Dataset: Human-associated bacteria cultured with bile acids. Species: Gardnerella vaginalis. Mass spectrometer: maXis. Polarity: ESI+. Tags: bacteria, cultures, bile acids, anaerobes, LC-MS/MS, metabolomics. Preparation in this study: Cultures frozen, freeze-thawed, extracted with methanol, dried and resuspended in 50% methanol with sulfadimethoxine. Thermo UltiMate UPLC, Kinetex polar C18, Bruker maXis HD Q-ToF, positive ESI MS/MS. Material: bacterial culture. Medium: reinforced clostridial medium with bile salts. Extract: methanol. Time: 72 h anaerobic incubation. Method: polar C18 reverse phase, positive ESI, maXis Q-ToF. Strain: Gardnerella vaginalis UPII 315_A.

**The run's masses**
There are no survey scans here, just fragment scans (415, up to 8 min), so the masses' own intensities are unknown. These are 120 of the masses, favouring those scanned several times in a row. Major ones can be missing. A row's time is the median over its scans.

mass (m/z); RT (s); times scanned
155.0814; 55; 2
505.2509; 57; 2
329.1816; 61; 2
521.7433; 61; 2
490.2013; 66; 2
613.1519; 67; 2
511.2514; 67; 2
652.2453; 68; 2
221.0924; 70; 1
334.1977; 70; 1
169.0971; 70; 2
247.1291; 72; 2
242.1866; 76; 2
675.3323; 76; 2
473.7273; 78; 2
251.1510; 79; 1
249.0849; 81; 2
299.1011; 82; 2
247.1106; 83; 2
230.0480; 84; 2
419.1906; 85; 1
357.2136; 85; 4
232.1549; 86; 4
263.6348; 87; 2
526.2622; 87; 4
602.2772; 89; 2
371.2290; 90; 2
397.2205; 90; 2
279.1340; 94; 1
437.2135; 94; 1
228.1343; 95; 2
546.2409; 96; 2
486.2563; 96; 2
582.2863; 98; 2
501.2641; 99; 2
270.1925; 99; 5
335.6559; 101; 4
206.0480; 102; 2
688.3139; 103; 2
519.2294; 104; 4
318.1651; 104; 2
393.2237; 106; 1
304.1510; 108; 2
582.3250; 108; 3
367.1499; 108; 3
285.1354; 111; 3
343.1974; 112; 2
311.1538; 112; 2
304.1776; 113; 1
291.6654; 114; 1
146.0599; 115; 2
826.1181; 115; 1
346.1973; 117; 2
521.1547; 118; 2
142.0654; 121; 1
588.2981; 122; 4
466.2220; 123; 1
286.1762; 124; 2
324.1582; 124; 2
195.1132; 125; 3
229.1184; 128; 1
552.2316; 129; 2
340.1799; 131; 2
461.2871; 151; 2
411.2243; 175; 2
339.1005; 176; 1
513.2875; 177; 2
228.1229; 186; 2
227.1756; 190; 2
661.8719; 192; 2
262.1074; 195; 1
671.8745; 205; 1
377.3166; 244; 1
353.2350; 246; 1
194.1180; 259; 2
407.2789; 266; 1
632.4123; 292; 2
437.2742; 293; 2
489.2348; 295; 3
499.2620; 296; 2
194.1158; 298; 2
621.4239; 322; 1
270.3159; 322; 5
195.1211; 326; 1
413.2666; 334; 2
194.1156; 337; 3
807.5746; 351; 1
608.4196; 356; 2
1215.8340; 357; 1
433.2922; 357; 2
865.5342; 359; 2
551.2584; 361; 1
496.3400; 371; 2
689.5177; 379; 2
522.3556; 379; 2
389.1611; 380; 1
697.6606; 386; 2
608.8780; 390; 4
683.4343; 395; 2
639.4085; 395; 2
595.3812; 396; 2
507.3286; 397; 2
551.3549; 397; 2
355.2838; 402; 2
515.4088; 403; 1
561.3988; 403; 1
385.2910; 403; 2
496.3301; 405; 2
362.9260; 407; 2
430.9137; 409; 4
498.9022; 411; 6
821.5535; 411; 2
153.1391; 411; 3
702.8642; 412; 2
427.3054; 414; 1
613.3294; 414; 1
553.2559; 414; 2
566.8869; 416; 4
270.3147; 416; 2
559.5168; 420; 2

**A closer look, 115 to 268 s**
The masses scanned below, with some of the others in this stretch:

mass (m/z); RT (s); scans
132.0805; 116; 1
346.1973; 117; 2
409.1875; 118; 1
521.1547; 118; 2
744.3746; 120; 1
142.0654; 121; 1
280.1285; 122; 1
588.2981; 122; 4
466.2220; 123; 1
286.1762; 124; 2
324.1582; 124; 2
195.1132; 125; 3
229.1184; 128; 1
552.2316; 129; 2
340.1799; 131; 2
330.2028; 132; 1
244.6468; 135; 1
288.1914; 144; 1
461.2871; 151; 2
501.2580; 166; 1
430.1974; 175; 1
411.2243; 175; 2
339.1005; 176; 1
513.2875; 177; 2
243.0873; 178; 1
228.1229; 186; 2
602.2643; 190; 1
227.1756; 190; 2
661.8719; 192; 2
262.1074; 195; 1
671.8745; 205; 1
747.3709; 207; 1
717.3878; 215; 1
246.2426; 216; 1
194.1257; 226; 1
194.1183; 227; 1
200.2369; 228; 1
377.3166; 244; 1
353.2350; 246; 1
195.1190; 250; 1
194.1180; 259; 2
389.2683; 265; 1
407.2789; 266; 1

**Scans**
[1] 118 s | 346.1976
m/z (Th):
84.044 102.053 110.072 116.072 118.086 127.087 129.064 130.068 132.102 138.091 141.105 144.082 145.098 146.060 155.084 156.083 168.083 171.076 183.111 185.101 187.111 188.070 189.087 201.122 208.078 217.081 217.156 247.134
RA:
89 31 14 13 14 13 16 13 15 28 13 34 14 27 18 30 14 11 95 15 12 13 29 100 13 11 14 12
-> Tentative composition C15H28N3O6+. Confidence 0.80.
Peaks:
  217.156 = C10H21N2O3+
  217.081 = C8H13N2O5+
  201.122 = C9H17N2O3+
  189.087 = C7H13N2O4+
  188.070 = C11H10NO2+
  187.111 = C13H15O+
  171.076 = C7H11N2O3+
  146.060 = C9H8NO+
  145.098 = C6H13N2O2+
  144.082 = C10H10N+
  138.091 = C8H12NO+
  132.102 = C6H14NO2+
  127.087 = C6H11N2O+
  118.086 = C5H12NO2+
  110.072 = C5H8N3+
  84.044 = C4H6NO+
Structure candidates for C15H27N3O6 [M+H]+, most likely first:
  Glu-Val-Val, CC(C)C(NC(=O)C(NC(=O)C(N)CCC(=O)O)C(C)C)C(=O)O: 0.15
  Val-Glu-Val, CC(C)C(N)C(=O)NC(CCC(=O)O)C(=O)NC(C(=O)O)C(C)C: 0.12
  Asp-Ile-Val, CCC(C)C(NC(=O)C(N)CC(=O)O)C(=O)NC(C(=O)O)C(C)C: 0.04
  not listed: 0.69

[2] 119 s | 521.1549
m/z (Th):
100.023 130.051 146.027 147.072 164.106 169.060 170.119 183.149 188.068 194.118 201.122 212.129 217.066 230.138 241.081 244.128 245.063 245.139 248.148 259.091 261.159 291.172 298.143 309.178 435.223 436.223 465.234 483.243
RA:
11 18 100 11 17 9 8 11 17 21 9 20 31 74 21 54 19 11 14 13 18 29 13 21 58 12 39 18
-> Tentative composition C19H29N4O11S+. Confidence 0.58.
Peaks:
  261.159 = C15H21N2O2+
  259.091 = C14H15N2OS+
  248.148 = C11H22NO5+
  244.128 = C10H18N3O4+
  241.081 = C10H13N2O5+
  230.138 = C11H20NO4+
  217.066 = C4H13N2O8+
  212.129 = C11H18NO3+
  194.118 = C11H16NO2+
  183.149 = C10H19N2O+
  169.060 = C7H9N2O3+
  164.106 = C10H14NO+
  146.027 = C5H8NO2S+

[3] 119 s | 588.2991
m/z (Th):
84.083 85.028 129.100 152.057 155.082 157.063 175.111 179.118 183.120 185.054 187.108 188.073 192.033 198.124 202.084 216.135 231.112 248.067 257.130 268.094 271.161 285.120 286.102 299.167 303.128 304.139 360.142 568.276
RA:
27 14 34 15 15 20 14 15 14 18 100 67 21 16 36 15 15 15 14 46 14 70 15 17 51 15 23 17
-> Tentative composition C24H42N7O10+. This scan alone may not settle the call. Confidence 0.69.
Peaks:
  303.128 = C10H23O10+
  299.167 = C8H23N6O6+
  271.161 = C8H23N4O6+
  257.130 = C15H17N2O2+
  231.112 = C13H15N2O2+
  216.135 = C9H18N3O3+
  202.084 = C8H8N7+
  198.124 = C9H16N3O2+
  187.108 = C8H15N2O3+
  179.118 = C10H15N2O+
  175.111 = C12H15O+
  157.063 = C9H7N3+•
  155.082 = C7H11N2O2+
  152.057 = C5H6N5O+
  85.028 = C4H5O2+

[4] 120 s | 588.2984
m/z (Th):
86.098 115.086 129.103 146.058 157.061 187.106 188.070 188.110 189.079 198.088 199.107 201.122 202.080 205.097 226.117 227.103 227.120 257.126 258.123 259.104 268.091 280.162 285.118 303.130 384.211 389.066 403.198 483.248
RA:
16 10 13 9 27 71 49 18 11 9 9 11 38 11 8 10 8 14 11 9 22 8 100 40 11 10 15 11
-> Tentative composition C24H42N7O10+. This scan alone may not settle the call. Confidence 0.67.
Peaks:
  403.198 = C19H31O9+
  280.162 = C9H22N5O5+
  259.104 = C9H15N4O5+
  258.123 = C14H16N3O2+
  205.097 = C11H13N2O2+
  201.122 = C9H17N2O3+
  198.088 = C8H12N3O3+
  189.079 = C11H11NO2+•
  188.070 = C11H10NO2+
  157.061 = C6H9N2O3+
  129.103 = C6H13N2O+
  115.086 = C5H11N2O+

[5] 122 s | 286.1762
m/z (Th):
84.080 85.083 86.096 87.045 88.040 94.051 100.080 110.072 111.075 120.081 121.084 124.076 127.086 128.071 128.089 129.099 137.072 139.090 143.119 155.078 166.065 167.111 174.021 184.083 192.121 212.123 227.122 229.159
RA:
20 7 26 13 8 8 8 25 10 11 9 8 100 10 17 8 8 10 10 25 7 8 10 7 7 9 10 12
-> Tentative composition C13H24N3O4+. Confidence 0.57.
Peaks:
  137.072 = C7H9N2O+
  128.071 = C6H10NO2+
  127.086 = C6H11N2O+
  124.076 = C7H10NO+
  120.081 = C8H10N+
  110.072 = C5H8N3+
  88.040 = C3H6NO2+
  86.096 = C5H12N+
  84.080 = C5H10N+

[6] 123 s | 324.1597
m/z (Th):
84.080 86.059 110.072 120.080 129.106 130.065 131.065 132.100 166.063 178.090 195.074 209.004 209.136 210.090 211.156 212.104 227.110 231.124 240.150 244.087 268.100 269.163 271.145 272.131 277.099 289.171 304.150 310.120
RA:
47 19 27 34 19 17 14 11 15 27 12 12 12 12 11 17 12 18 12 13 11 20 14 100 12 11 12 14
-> Tentative composition C20H22NO3+. Some main peaks are unassigned, so the spectrum may be mixed.

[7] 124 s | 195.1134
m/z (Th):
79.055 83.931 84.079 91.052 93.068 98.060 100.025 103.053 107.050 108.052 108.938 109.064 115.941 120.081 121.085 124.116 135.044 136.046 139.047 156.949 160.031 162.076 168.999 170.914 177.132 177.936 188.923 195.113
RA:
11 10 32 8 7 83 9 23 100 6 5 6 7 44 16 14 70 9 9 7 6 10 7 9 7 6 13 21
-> Tentative composition C10H15N2O2+. Confidence 0.87.
Peaks:
  195.113 = precursor
  135.044 = C8H7O2+ (loss of C2H8N2)
  120.081 = C8H10N+ (loss of C2H5NO2)
  109.064 = C7H9O+ (loss of C3H6N2O)
  107.050 = C7H7O+ (loss of C3H8N2O)
  98.060 = C5H8NO+ (loss of C5H7NO)

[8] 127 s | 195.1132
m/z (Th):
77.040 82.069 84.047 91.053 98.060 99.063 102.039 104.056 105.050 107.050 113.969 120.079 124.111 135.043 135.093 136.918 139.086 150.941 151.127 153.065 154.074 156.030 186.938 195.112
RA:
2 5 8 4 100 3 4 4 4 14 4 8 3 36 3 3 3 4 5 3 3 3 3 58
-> The ion is C10H15N2O2+. This scan alone may not settle the call. Confidence 0.90.
Peaks:
  195.112 = precursor
  135.043 = C8H7O2+ (loss of C2H8N2)
  107.050 = C7H7O+ (loss of C3H8N2O)
  98.060 = C5H8NO+ (loss of C5H7NO)

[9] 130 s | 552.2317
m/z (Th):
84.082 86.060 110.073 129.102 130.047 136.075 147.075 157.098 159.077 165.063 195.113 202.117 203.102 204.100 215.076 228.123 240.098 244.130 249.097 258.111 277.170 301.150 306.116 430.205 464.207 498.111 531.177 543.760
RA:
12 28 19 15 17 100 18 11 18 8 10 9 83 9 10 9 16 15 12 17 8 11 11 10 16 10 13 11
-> Likely formula C24H33N5O10 ([M+H]+, ion C24H34N5O10+). This scan alone may not settle the call. Confidence 0.86.
Peaks:
  306.116 = C7H20N3O10+
  277.170 = C19H21N2+
  244.130 = C10H18N3O4+
  240.098 = C10H14N3O4+
  228.123 = C11H18NO4+
  203.102 = C8H15N2O4+
  195.113 = C10H15N2O2+
  159.077 = C6H11N2O3+
  157.098 = C7H13N2O2+
  136.075 = C8H10NO+
  129.102 = C6H13N2O+
  86.060 = C4H8NO+
Structure candidates for C24H33N5O10 [M+H]+, most likely first:
  CC(NC(=O)C(N)CC(=O)O)C(=O)NC(Cc1ccc(O)cc1)C(=O)N1CCCC1C(=O)NC(CO)C(=O)O: 0.44
  not listed: 0.56

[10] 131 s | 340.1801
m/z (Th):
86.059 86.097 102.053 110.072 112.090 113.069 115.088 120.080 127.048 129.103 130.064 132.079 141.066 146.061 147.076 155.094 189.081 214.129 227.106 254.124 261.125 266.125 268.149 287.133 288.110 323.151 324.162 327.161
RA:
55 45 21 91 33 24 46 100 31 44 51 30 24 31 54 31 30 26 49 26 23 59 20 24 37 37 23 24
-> Small ions: 129.103 C6H13N2O+, 120.080 C8H10N+, 86.097 C5H12N+. Possible markers: 120.080 (phenylalanine immonium), 86.097 (leucine or isoleucine immonium).

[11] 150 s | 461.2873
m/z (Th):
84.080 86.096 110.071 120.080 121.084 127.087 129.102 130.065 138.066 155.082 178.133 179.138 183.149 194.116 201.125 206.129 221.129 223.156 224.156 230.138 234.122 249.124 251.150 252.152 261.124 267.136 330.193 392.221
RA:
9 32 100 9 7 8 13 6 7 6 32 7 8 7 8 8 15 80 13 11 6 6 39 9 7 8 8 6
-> Small ions: 138.066 C6H8N3O+, 130.065 C9H8N+, 120.080 C8H10N+, 110.071 C5H8N3+, 86.096 C5H12N+, 84.080 C5H10N+. Possible markers: 110.071 (histidine immonium), 86.096 (leucine or isoleucine immonium).

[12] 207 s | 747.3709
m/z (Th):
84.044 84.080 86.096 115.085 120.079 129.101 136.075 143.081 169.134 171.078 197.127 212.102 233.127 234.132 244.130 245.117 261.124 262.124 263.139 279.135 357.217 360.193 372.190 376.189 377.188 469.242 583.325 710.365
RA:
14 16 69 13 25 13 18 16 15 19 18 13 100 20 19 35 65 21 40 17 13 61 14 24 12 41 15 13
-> Likely formula C39H50N6O9 ([M+H]+, ion C39H51N6O9+). This scan alone may not settle the call. Confidence 0.82.
Peaks:
  377.188 = C23H25N2O3+
  360.193 = C19H26N3O4+
  357.217 = C21H29N2O3+
  263.139 = C14H19N2O3+
  262.124 = C18H16NO+
  261.124 = C14H17N2O3+
  245.117 = C15H17O3+
  244.130 = C10H18N3O4+
  233.127 = C13H17N2O2+
  212.102 = C7H12N6O2+•
  197.127 = C8H15N5O+•
  171.078 = C10H9N3+•
  169.134 = C9H17N2O+
  143.081 = C6H11N2O2+
  136.075 = C8H10NO+
  86.096 = C5H12N+
  84.080 = C5H10N+
  84.044 = C4H6NO+

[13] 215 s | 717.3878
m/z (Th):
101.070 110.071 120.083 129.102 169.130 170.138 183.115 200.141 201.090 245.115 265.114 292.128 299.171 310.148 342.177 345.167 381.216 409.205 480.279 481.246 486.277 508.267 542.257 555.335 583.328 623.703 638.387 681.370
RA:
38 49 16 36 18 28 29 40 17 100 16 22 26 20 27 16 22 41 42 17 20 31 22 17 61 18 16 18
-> Mass differences fit C6H10O5 to 555.335. Small ions: 110.071 C5H8N3+, 101.070 C4H9N2O+. Possible markers: 110.071 (histidine immonium).

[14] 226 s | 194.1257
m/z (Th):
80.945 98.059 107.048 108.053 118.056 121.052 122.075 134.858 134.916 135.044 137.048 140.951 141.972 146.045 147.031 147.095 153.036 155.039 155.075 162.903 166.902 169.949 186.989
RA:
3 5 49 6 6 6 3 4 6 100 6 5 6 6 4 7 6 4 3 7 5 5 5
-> Tentative composition C12H17O2+. What was isolated is the M+1 isotope of that ion. Confidence 0.67.

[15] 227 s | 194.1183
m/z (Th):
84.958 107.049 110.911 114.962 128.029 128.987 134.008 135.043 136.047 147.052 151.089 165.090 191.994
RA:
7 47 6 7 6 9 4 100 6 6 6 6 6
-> The ion is C11H16NO2+. This scan alone may not settle the call. Confidence 0.97.
Peaks:
  135.043 = C8H7O2+ (loss of C3H9N)
  107.049 = C7H7O+ (loss of C4H9NO)

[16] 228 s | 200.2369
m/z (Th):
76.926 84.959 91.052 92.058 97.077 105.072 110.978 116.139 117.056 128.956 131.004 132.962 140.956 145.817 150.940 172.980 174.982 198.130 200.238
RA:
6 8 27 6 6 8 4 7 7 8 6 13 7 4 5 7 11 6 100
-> The ion is C13H30N+. This scan alone may not settle the call.

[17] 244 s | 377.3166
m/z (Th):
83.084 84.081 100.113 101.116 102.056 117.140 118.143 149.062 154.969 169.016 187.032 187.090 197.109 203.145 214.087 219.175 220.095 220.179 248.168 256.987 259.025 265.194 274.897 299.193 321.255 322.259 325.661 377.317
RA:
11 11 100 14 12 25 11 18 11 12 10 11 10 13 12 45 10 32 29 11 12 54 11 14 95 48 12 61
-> Tentative composition C23H41N2O2+. This scan alone may not settle the call.

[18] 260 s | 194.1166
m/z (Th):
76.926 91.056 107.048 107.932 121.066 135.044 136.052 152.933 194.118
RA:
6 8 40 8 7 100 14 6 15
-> The ion is C11H16NO2+. This scan alone may not settle the call. Confidence 0.96.
Peaks:
  194.118 = precursor
  136.052 = C8H8O2+•
  135.044 = C8H7O2+ (loss of C3H9N)

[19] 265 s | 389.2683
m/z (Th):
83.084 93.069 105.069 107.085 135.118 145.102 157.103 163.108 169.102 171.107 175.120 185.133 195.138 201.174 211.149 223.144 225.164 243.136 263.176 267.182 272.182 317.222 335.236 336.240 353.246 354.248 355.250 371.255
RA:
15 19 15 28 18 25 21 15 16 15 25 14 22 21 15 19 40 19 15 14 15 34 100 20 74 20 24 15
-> Likely formula C24H36O4 ([M+H]+, ion C24H37O4+).

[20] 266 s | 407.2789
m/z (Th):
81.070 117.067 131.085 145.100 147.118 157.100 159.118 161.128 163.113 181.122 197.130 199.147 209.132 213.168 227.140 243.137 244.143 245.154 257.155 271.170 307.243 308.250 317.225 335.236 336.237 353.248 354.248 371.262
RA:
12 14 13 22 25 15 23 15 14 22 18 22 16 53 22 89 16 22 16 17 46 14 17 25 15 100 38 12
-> The ion is C24H39O5+. This scan alone may not settle the call.

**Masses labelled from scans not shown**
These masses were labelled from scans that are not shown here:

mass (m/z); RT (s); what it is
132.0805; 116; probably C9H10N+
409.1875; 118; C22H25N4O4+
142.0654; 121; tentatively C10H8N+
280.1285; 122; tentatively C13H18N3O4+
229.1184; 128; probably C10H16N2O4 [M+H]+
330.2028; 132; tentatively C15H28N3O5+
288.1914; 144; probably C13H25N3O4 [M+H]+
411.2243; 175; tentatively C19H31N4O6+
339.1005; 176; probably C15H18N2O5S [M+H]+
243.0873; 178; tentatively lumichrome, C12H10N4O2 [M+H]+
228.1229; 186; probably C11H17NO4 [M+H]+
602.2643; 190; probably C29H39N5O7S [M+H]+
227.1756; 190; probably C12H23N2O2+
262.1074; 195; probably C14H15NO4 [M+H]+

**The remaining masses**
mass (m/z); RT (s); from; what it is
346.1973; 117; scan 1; tentatively C15H28N3O6+
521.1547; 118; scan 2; tentatively C19H29N4O11S+
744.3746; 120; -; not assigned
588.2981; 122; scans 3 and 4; tentatively C24H42N7O10+
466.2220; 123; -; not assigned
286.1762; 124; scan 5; tentatively C13H24N3O4+
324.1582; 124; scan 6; tentatively C20H22NO3+ (the spectrum may be mixed)
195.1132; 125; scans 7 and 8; tentatively C10H15N2O2+
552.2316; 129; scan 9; probably C24H33N5O10 [M+H]+
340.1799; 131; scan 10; not assigned
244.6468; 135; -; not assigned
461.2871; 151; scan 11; not assigned
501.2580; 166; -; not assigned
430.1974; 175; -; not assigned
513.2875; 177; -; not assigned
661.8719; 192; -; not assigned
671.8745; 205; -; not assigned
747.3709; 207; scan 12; probably C39H50N6O9 [M+H]+
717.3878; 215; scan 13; not assigned
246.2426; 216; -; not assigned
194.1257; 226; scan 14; perhaps an isotope peak of C12H17O2+
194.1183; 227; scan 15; probably C11H16NO2+
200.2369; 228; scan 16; probably C13H30N+
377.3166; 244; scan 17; tentatively C23H41N2O2+
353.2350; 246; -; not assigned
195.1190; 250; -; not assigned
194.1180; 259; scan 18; probably C11H16NO2+
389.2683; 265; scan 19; probably C24H36O4 [M+H]+
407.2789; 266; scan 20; probably C24H39O5+